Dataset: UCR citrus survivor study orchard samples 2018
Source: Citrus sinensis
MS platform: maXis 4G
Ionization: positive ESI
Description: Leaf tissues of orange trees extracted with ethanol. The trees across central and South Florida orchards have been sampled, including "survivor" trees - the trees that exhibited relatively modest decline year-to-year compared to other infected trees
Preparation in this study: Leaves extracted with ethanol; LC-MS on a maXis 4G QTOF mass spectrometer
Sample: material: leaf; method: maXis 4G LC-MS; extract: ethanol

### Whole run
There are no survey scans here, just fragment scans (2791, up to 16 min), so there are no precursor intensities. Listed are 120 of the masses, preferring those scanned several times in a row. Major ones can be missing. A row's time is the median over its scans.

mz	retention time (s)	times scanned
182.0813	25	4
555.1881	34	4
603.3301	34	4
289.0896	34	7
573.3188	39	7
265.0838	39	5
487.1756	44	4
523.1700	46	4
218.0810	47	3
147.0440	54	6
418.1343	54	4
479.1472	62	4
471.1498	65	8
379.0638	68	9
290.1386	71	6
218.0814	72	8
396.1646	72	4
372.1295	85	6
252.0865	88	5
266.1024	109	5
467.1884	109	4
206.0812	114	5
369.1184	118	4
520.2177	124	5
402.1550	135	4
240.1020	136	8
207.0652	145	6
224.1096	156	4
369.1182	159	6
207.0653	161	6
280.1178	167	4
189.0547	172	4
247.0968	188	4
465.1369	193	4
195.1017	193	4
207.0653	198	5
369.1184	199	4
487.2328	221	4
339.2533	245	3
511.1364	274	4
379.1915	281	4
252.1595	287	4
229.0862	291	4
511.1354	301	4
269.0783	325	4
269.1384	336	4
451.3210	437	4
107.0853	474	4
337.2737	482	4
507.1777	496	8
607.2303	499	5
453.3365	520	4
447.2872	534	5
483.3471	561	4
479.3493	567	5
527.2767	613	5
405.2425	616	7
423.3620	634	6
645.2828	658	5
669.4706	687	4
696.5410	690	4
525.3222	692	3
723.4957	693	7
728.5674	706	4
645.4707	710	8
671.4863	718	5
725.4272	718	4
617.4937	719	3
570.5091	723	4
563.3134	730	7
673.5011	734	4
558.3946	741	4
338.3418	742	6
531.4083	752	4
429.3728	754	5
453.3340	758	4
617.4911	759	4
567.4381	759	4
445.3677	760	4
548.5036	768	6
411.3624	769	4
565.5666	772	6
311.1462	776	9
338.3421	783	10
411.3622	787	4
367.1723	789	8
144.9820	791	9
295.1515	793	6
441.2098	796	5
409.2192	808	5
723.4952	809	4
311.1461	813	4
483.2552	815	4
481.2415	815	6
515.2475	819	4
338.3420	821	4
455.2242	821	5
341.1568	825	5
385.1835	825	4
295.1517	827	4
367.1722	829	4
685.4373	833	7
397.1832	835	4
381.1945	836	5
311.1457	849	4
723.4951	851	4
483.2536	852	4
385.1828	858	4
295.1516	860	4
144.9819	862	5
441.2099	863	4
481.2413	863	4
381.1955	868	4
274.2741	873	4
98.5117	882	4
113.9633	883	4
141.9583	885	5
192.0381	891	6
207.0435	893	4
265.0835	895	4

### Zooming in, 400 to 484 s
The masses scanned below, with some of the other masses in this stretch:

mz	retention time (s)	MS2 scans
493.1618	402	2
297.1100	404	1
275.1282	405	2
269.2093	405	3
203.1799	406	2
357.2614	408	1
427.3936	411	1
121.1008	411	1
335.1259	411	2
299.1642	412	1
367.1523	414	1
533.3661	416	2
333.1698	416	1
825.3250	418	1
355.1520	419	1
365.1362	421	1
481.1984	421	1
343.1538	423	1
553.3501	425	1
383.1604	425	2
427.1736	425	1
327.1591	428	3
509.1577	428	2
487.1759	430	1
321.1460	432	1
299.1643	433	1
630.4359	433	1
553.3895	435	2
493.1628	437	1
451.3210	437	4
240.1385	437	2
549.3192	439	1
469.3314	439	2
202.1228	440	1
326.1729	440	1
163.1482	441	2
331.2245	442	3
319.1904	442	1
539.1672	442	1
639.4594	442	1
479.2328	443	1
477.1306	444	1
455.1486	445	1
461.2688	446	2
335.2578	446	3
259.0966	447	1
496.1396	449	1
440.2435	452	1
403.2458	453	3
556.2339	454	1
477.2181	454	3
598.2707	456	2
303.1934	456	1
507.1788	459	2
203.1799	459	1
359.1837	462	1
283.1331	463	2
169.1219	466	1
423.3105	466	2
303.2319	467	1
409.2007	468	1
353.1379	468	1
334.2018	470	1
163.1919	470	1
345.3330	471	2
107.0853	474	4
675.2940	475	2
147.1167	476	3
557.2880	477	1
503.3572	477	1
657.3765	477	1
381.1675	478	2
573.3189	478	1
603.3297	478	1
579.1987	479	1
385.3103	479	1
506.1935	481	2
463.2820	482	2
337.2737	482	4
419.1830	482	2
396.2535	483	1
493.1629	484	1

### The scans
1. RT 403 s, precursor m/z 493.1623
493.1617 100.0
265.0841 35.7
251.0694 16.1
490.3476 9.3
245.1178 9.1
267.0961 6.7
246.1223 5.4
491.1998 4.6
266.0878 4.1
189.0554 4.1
Tentative composition C29H26NaO6+.
Peaks: 493.1617 C29H26NaO6+ precursor; 265.0841 C15H14NaO3+; 251.0694 C16H11O3+; 245.1178 C15H17O3+

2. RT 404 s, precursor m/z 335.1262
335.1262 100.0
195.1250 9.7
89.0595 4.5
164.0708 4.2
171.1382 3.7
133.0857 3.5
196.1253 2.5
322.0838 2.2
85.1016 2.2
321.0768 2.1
Tentative composition C19H20NaO4+. Another ion of the same compound would help confirm this.

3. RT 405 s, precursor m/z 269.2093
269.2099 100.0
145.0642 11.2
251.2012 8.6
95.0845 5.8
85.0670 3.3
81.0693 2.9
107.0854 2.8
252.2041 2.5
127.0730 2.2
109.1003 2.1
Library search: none. Formula: undetermined. Fragments with one fitting formula: 109.1003 C8H13+, 107.0854 C8H11+, 81.0693 C6H9+.

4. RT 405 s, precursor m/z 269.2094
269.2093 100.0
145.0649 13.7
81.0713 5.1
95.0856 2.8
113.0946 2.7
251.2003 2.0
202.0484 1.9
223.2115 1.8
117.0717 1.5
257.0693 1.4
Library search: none. Formula: undetermined. Fragments with one fitting formula: 95.0856 C7H11+.

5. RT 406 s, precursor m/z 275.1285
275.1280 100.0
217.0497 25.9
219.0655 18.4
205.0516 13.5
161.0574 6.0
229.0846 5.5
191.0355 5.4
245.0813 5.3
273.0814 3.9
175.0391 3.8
C16H19O4+; most likely C16H18O4 as [M+H]+. No structure assigned.
Peaks: 275.1280 C16H19O4+ precursor; 245.0813 C14H13O4+ (C2H6 lost); 229.0846 C14H13O3+ (C2H6O lost); 219.0655 C12H11O4+ (C4H8 lost); 217.0497 C12H9O4+ (C4H10 lost); 175.0391 C10H7O3+ (C6H12O lost)
Ranked candidates for C16H18O4 [M+H]+: Toddaculin, COc1cc2oc(=O)ccc2c(OC)c1CC=C(C)C: 0.14; COc1cc2oc(C)cc(=O)c2c(O)c1CC=C(C)C: 0.06; Coumurrayin, COc1cc(OC)c2ccc(=O)oc2c1CC=C(C)C: 0.05; 6,7-dimethoxy-5-prenyl coumarin, COc1cc2oc(=O)ccc2c(CC=C(C)C)c1OC: 0.03; something else: 0.72

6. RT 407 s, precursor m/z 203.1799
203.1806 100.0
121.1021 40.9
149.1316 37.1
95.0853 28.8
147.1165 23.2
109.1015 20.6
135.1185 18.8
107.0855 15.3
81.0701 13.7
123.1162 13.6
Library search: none. Formula: undetermined. Mass differences fit C4H8 to 147.1165. Fragments with one fitting formula: 149.1316 C11H17+, 147.1165 C11H15+, 123.1162 C9H15+, 109.1015 C8H13+, 107.0855 C8H11+, 95.0853 C7H11+, 81.0701 C6H9+.

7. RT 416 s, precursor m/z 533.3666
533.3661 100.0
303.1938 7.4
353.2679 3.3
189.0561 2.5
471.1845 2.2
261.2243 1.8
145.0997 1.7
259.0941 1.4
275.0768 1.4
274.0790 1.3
Tentative composition C26H54NaO9+. Another ion of the same compound would help confirm this.

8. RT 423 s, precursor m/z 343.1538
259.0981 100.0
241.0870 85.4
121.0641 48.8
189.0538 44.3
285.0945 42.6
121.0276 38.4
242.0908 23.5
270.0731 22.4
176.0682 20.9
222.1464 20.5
Ion formula C20H23O5+; adduct and structure open.

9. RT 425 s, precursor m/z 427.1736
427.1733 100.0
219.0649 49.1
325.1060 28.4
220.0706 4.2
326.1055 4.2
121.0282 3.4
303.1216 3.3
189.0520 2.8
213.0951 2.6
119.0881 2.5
Tentative composition C22H28NaO7+.
Peaks: 427.1733 C22H28NaO7+ precursor; 325.1060 C19H17O5+; 303.1216 C17H19O5+ (C5H9NaO2 lost); 219.0649 C12H11O4+; 189.0520 C9H10NaO3+; 121.0282 C7H5O2+

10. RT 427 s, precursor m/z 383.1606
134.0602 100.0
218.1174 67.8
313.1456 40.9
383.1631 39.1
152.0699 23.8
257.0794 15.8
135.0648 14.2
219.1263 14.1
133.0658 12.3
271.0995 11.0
Tentative composition C21H23N2O5+.
Peaks: 383.1631 C21H23N2O5+ precursor; 271.0995 C19H13NO+•; 257.0794 C15H13O4+ (C6H10N2O lost); 218.1174 C13H16NO2+ (C8H7NO3 lost); 152.0699 C8H10NO2+; 134.0602 C8H8NO+
Ranked candidates for C21H22N2O5 [M+H]+: COc1ccc(C2=NN(C(=O)CCC(=O)O)C(c3ccc(OC)cc3)C2)cc1: 0.44; something else: 0.56

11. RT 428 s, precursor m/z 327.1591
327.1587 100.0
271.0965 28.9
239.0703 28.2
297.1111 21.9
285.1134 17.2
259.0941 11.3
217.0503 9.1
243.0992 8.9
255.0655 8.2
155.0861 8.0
C20H23O4+; most likely C20H22O4 as [M+H]+. No structure assigned. This scan alone may not settle the call.
Peaks: 327.1587 C20H23O4+ precursor; 297.1111 C18H17O4+ (C2H6 lost); 271.0965 C16H15O4+ (C4H8 lost); 255.0655 C15H11O4+ (C5H12 lost); 239.0703 C15H11O3+ (C5H12O lost); 155.0861 C12H11+ (C8H12O4 lost)
Ranked candidates for C20H22O4 [M+H]+: Dentatin, C=CC(C)(C)c1c2c(c(OC)c3ccc(=O)oc13)C=CC(C)(C)O2: 0.22; C=CC(C)(C)c1c(OC)c2c(c3ccc(=O)oc13)OC(C)(C)C=C2: 0.10; Dehydrodieugenol, C=CCc1cc(OC)c(O)c(-c2cc(CC=C)cc(OC)c2O)c1: 0.08; C=CCc1cc(OC)c(O)c(-c2cc(CC=C)c(O)c(OC)c2)c1: 0.07; something else: 0.53

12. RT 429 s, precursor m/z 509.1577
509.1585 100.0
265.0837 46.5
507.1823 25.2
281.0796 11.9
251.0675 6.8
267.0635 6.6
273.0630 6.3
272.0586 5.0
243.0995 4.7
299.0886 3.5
C29H26NaO7+; most likely C29H26O7 as [M+Na]+. No structure assigned. This scan alone may not settle the call.
Peaks: 509.1585 C29H26NaO7+ precursor; 299.0886 C15H16NaO5+; 281.0796 C17H13O4+; 265.0837 C15H14NaO3+; 251.0675 C14H12NaO3+; 243.0995 C13H16NaO3+

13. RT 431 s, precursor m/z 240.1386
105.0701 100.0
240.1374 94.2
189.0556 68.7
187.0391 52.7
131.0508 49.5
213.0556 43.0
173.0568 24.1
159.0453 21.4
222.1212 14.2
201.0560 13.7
Ion formula C16H18NO+; adduct and structure open. This scan alone may not settle the call. Much of the strong signal is not assigned to this ion.

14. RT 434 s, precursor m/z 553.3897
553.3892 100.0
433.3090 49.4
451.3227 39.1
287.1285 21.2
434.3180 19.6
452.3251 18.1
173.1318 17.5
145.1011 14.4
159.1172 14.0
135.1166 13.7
Tentative composition C35H53O5+.
Peaks: 553.3892 C35H53O5+ precursor; 434.3180 C30H42O2+•; 433.3090 C30H41O2+ (C5H12O3 lost); 287.1285 C17H19O4+; 173.1318 C13H17+; 159.1172 C12H15+; 145.1011 C11H13+; 135.1166 C10H15+

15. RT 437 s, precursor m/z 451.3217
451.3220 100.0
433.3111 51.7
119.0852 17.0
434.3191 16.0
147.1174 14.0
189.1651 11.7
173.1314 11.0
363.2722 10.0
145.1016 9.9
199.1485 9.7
Tentative composition C30H43O3+.
Peaks: 451.3220 C30H43O3+ precursor; 434.3191 C30H42O2+•; 433.3111 C30H41O2+ (H2O lost); 199.1485 C15H19+; 173.1314 C13H17+; 147.1174 C11H15+; 145.1016 C11H13+; 119.0852 C9H11+

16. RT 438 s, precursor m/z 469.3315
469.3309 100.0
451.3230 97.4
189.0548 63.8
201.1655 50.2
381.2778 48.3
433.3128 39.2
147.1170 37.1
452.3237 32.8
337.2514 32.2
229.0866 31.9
Ion formula C30H45O4+; adduct and structure open. This scan alone may not settle the call.

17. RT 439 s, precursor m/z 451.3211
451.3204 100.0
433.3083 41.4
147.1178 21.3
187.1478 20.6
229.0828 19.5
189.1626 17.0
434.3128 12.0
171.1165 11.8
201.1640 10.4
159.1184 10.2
Ion formula C30H43O3+; adduct and structure open.

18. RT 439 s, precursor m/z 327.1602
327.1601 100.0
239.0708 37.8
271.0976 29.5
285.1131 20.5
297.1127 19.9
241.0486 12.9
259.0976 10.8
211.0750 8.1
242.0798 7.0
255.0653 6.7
Tentative composition C20H23O4+. This scan alone may not settle the call.

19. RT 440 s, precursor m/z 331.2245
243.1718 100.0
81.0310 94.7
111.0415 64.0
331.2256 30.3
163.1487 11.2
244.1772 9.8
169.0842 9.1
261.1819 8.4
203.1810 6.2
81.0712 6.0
C19H32NaO3+; most likely C19H32O3 as [M+Na]+. No structure assigned.
Peaks: 331.2256 C19H32NaO3+ precursor; 261.1819 C15H26NaO2+ (C4H6O lost); 243.1718 C15H24NaO+ (C4H8O2 lost); 169.0842 C7H14NaO3+ (C12H18 lost); 163.1487 C12H19+ (C7H13NaO3 lost); 111.0415 C4H8NaO2+; 81.0310 C3H6NaO+
Ranked candidates for C19H32O3 [M+Na]+: CC1=CC2C(CC1OC(=O)C(C)C)C(C)CCC2C(C)(C)O: 0.23; something else: 0.77

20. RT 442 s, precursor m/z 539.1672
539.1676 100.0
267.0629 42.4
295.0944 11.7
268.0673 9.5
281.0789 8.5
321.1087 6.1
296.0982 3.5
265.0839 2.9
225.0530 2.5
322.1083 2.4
C30H28NaO8+; most likely C30H28O8 as [M+Na]+. No structure assigned.
Peaks: 539.1676 C30H28NaO8+ precursor; 321.1087 C18H18NaO4+; 295.0944 C16H16NaO4+; 281.0789 C15H14NaO4+; 267.0629 C14H12NaO4+; 265.0839 C15H14NaO3+

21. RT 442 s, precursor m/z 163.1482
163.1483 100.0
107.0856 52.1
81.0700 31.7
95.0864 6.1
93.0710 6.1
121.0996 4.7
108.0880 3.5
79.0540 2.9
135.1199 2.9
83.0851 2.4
Ion formula C12H19+; adduct and structure open. This scan alone may not settle the call.
Peaks: 163.1483 C12H19+ precursor; 107.0856 C8H11+ (C4H8 lost); 83.0851 C6H11+ (C6H8 lost); 81.0700 C6H9+ (C6H10 lost); 79.0540 C6H7+ (C6H12 lost)

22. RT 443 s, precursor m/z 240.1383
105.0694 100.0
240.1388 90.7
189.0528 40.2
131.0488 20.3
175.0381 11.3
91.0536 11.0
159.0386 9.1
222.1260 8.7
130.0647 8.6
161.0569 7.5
Tentative composition C16H18NO+. The call may need more than this one scan.
Peaks: 240.1388 C16H18NO+ precursor; 131.0488 C9H7O+ (C7H11N lost); 130.0647 C9H8N+ (C7H10O lost); 105.0694 C8H9+ (C8H9NO lost); 91.0536 C7H7+ (C9H11NO lost)

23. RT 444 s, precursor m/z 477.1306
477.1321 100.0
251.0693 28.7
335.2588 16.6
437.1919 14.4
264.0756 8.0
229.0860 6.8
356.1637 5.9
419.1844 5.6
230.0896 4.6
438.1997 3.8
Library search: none. Formula: undetermined.

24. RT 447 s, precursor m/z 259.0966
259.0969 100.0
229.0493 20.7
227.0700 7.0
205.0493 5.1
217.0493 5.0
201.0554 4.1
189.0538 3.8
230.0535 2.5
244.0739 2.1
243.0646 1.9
C15H15O4+; most likely C15H14O4 as [M+H]+. No structure assigned.
Peaks: 259.0969 C15H15O4+ precursor; 243.0646 C14H11O4+ (CH4 lost); 229.0493 C13H9O4+ (C2H6 lost); 227.0700 C14H11O3+ (CH4O lost); 217.0493 C12H9O4+ (C3H6 lost); 205.0493 C11H9O4+ (C4H6 lost); 189.0538 C11H9O3+ (C4H6O lost)
Ranked candidates for C15H14O4 [M+H]+: Xanthoxyletin, COc1c2c(cc3oc(=O)ccc13)OC(C)(C)C=C2: 0.24; 5-Methoxyseselin, COc1cc2c(c3oc(=O)ccc13)C=CC(C)(C)O2: 0.07; something else: 0.69

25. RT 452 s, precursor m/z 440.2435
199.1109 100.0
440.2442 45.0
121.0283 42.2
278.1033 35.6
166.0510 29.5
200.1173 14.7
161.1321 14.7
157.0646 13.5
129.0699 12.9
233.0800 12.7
Tentative composition C26H34NO5+.
Peaks: 440.2442 C26H34NO5+ precursor; 233.0800 C13H13O4+; 199.1109 C14H15O+; 161.1321 C12H17+; 157.0646 C11H9O+; 129.0699 C10H9+; 121.0283 C7H5O2+

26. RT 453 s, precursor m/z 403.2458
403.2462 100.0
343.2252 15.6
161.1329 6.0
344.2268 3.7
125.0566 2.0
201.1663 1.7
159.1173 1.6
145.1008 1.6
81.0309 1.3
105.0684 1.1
C22H36NaO5+; most likely C22H36O5 as [M+Na]+. No structure assigned. Class: Prenol lipids.
Peaks: 403.2462 C22H36NaO5+ precursor; 161.1329 C12H17+; 159.1173 C12H15+; 145.1008 C11H13+; 125.0566 C5H10NaO2+; 81.0309 C3H6NaO+

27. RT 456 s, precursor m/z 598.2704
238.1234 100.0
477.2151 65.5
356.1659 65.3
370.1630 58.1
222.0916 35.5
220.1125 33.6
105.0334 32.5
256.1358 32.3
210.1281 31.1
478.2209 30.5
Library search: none. Formula: undetermined.

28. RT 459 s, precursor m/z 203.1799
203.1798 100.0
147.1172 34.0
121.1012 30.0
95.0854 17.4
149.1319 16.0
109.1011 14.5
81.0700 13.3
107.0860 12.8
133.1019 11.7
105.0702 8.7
Ion formula C15H23+; adduct and structure open.
Peaks: 203.1798 C15H23+ precursor; 149.1319 C11H17+ (C4H6 lost); 147.1172 C11H15+ (C4H8 lost); 133.1019 C10H13+ (C5H10 lost); 121.1012 C9H13+ (C6H10 lost); 109.1011 C8H13+ (C7H10 lost); 107.0860 C8H11+ (C7H12 lost); 105.0702 C8H9+ (C7H14 lost); 95.0854 C7H11+ (C8H12 lost); 81.0700 C6H9+ (C9H14 lost)

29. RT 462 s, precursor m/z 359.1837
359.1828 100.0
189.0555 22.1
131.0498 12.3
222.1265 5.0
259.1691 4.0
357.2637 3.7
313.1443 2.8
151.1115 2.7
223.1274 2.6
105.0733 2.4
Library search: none. Formula: undetermined. Fragments with one fitting formula: 151.1115 C10H15O+.

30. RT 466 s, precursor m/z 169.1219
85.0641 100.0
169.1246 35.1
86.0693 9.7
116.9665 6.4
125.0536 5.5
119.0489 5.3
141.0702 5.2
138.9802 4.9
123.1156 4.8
Ion formula C10H17O2+; adduct and structure open. This scan alone may not settle the call.
Peaks: 85.0641 C5H9O+ (C5H8O lost)

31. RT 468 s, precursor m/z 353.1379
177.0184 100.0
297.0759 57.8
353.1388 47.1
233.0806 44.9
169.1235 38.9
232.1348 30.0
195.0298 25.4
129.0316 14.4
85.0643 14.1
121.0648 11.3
C21H21O5+; most likely C21H20O5 as [M+H]+. No structure assigned.
Peaks: 353.1388 C21H21O5+ precursor; 297.0759 C17H13O5+ (C4H8 lost); 233.0806 C13H13O4+ (C8H8O lost); 177.0184 C9H5O4+ (C12H16O lost); 121.0648 C8H9O+; 85.0643 C5H9O+

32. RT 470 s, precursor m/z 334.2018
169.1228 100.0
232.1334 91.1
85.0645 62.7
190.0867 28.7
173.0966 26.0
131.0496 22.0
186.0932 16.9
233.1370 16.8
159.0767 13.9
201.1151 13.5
C19H28NO4+; most likely C19H27NO4 as [M+H]+. No structure assigned.
Peaks: 232.1334 C14H18NO2+ (C5H10O2 lost); 201.1151 C13H15NO+•; 190.0867 C11H12NO2+ (C8H16O2 lost); 173.0966 C12H13O+ (C7H15NO3 lost); 169.1228 C10H17O2+ (C9H11NO2 lost); 131.0496 C9H7O+; 85.0645 C5H9O+

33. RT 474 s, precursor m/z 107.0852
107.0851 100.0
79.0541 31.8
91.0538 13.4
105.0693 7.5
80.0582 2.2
Ion formula C8H11+; adduct and structure open.
Peaks: 107.0851 C8H11+ precursor; 91.0538 C7H7+ (CH4 lost); 79.0541 C6H7+ (C2H4 lost)

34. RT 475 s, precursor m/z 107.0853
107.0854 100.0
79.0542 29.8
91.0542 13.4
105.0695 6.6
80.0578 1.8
Ion formula C8H11+; adduct and structure open.
Peaks: 107.0854 C8H11+ precursor; 91.0542 C7H7+ (CH4 lost); 79.0542 C6H7+ (C2H4 lost)

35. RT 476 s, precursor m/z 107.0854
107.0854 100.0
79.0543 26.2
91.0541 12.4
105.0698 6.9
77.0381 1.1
Ion formula C8H11+; adduct and structure open.
Peaks: 107.0854 C8H11+ precursor; 91.0541 C7H7+ (CH4 lost); 79.0543 C6H7+ (C2H4 lost); 77.0381 C6H5+ (C2H6 lost)

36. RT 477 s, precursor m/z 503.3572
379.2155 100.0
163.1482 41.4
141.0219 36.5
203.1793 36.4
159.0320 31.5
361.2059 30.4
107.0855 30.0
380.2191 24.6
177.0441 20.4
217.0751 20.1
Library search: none. Formula: undetermined. Fragments with one fitting formula: 163.1482 C12H19+, 107.0855 C8H11+.

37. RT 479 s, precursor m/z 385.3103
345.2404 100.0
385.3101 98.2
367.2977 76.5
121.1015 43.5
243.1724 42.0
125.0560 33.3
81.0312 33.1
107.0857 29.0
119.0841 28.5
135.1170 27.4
Tentative composition C26H41O2+.

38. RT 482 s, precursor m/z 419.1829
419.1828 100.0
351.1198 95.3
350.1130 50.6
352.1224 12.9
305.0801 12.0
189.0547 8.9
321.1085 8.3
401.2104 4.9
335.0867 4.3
C24H28NaO5+; most likely C24H28O5 as [M+Na]+. No structure assigned.
Peaks: 419.1828 C24H28NaO5+ precursor; 351.1198 C19H20NaO5+ (C5H8 lost); 350.1130 C19H19NaO5+•; 321.1085 C18H18NaO4+ (C6H10O lost); 189.0547 C11H9O3+

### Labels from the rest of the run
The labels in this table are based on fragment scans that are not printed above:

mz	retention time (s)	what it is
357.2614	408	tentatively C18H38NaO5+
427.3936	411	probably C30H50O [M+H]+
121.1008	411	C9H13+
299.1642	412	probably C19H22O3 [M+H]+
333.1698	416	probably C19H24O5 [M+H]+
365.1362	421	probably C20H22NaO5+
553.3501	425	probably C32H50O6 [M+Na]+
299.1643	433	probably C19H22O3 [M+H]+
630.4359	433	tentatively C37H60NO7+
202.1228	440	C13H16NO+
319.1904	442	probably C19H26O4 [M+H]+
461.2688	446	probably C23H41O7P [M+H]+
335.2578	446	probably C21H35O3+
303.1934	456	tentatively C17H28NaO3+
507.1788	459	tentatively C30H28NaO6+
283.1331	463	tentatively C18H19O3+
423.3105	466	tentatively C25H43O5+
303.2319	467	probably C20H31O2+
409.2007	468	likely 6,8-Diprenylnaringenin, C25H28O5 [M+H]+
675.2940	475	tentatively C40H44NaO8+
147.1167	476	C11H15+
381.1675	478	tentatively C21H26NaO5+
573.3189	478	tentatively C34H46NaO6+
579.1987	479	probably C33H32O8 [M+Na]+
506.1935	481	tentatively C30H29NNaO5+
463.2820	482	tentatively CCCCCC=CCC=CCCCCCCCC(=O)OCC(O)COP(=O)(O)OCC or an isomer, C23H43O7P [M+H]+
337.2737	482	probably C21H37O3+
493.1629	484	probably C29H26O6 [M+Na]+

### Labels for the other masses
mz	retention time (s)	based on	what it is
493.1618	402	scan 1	tentatively C29H26NaO6+
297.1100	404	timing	probably [M+Na]+ of the molecule that gives 275.1282 (C16H18O4)
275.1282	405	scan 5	probably C16H18O4 [M+H]+
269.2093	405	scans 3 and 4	no label
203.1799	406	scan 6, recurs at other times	no label (perhaps background, or a peak's tail)
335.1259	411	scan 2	tentatively C19H20NaO4+
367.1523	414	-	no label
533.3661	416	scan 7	tentatively C26H54NaO9+
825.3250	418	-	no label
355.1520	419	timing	probably [M+Na]+ of the molecule that gives 333.1698 (C19H24O5)
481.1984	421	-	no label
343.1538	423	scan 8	probably C20H23O5+
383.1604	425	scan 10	tentatively C21H23N2O5+
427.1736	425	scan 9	tentatively C22H28NaO7+
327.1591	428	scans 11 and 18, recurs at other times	probably C20H22O4 [M+H]+ (perhaps background, or a peak's tail)
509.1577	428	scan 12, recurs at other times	probably C29H26O7 [M+Na]+ (perhaps background, or a peak's tail)
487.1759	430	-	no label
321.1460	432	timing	probably [M+Na]+ of the molecule that gives 299.1643 (C19H22O3)
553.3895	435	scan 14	tentatively C35H53O5+
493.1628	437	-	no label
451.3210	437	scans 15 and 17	tentatively C30H43O3+
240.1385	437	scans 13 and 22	probably C16H18NO+ (the spectrum may be mixed)
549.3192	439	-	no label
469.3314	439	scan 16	probably C30H45O4+
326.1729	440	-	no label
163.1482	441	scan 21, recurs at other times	probably C12H19+ (perhaps background, or a peak's tail)
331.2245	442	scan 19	probably C19H32O3 [M+Na]+
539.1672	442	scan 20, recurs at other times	probably C30H28O8 [M+Na]+ (perhaps background, or a peak's tail)
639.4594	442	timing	probably [2M+Na]+ of the molecule that gives 331.2245 (C19H32O3)
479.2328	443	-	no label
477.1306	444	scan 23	no label
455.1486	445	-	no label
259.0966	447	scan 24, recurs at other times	probably C15H14O4 [M+H]+ (perhaps background, or a peak's tail)
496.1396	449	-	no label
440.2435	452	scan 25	tentatively C26H34NO5+
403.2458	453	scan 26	probably C22H36O5 [M+Na]+
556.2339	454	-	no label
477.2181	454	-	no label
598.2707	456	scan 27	no label
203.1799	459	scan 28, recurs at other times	C15H23+ (perhaps background, or a peak's tail)
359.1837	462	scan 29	no label
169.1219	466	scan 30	probably C10H17O2+
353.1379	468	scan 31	probably C21H20O5 [M+H]+
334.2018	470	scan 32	probably C19H27NO4 [M+H]+
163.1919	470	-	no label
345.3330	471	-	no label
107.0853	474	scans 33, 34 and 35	C8H11+
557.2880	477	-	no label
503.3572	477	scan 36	no label
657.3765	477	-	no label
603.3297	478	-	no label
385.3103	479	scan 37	tentatively C26H41O2+
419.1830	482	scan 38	probably C24H28O5 [M+Na]+
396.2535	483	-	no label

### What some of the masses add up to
- At 405 s, 2 masses probably come from one molecule, C16H18O4: 275.1282 [M+H]+ and 297.1100 [M+Na]+.
- At 416 s, 2 masses probably come from one molecule, C19H24O5: 333.1698 [M+H]+ and 355.1520 [M+Na]+.
- At 433 s, 2 masses probably come from one molecule, C19H22O3: 299.1643 [M+H]+ and 321.1460 [M+Na]+.
- At 442 s, 2 masses probably come from one molecule, C19H32O3: 331.2245 [M+Na]+ and 639.4594 [2M+Na]+.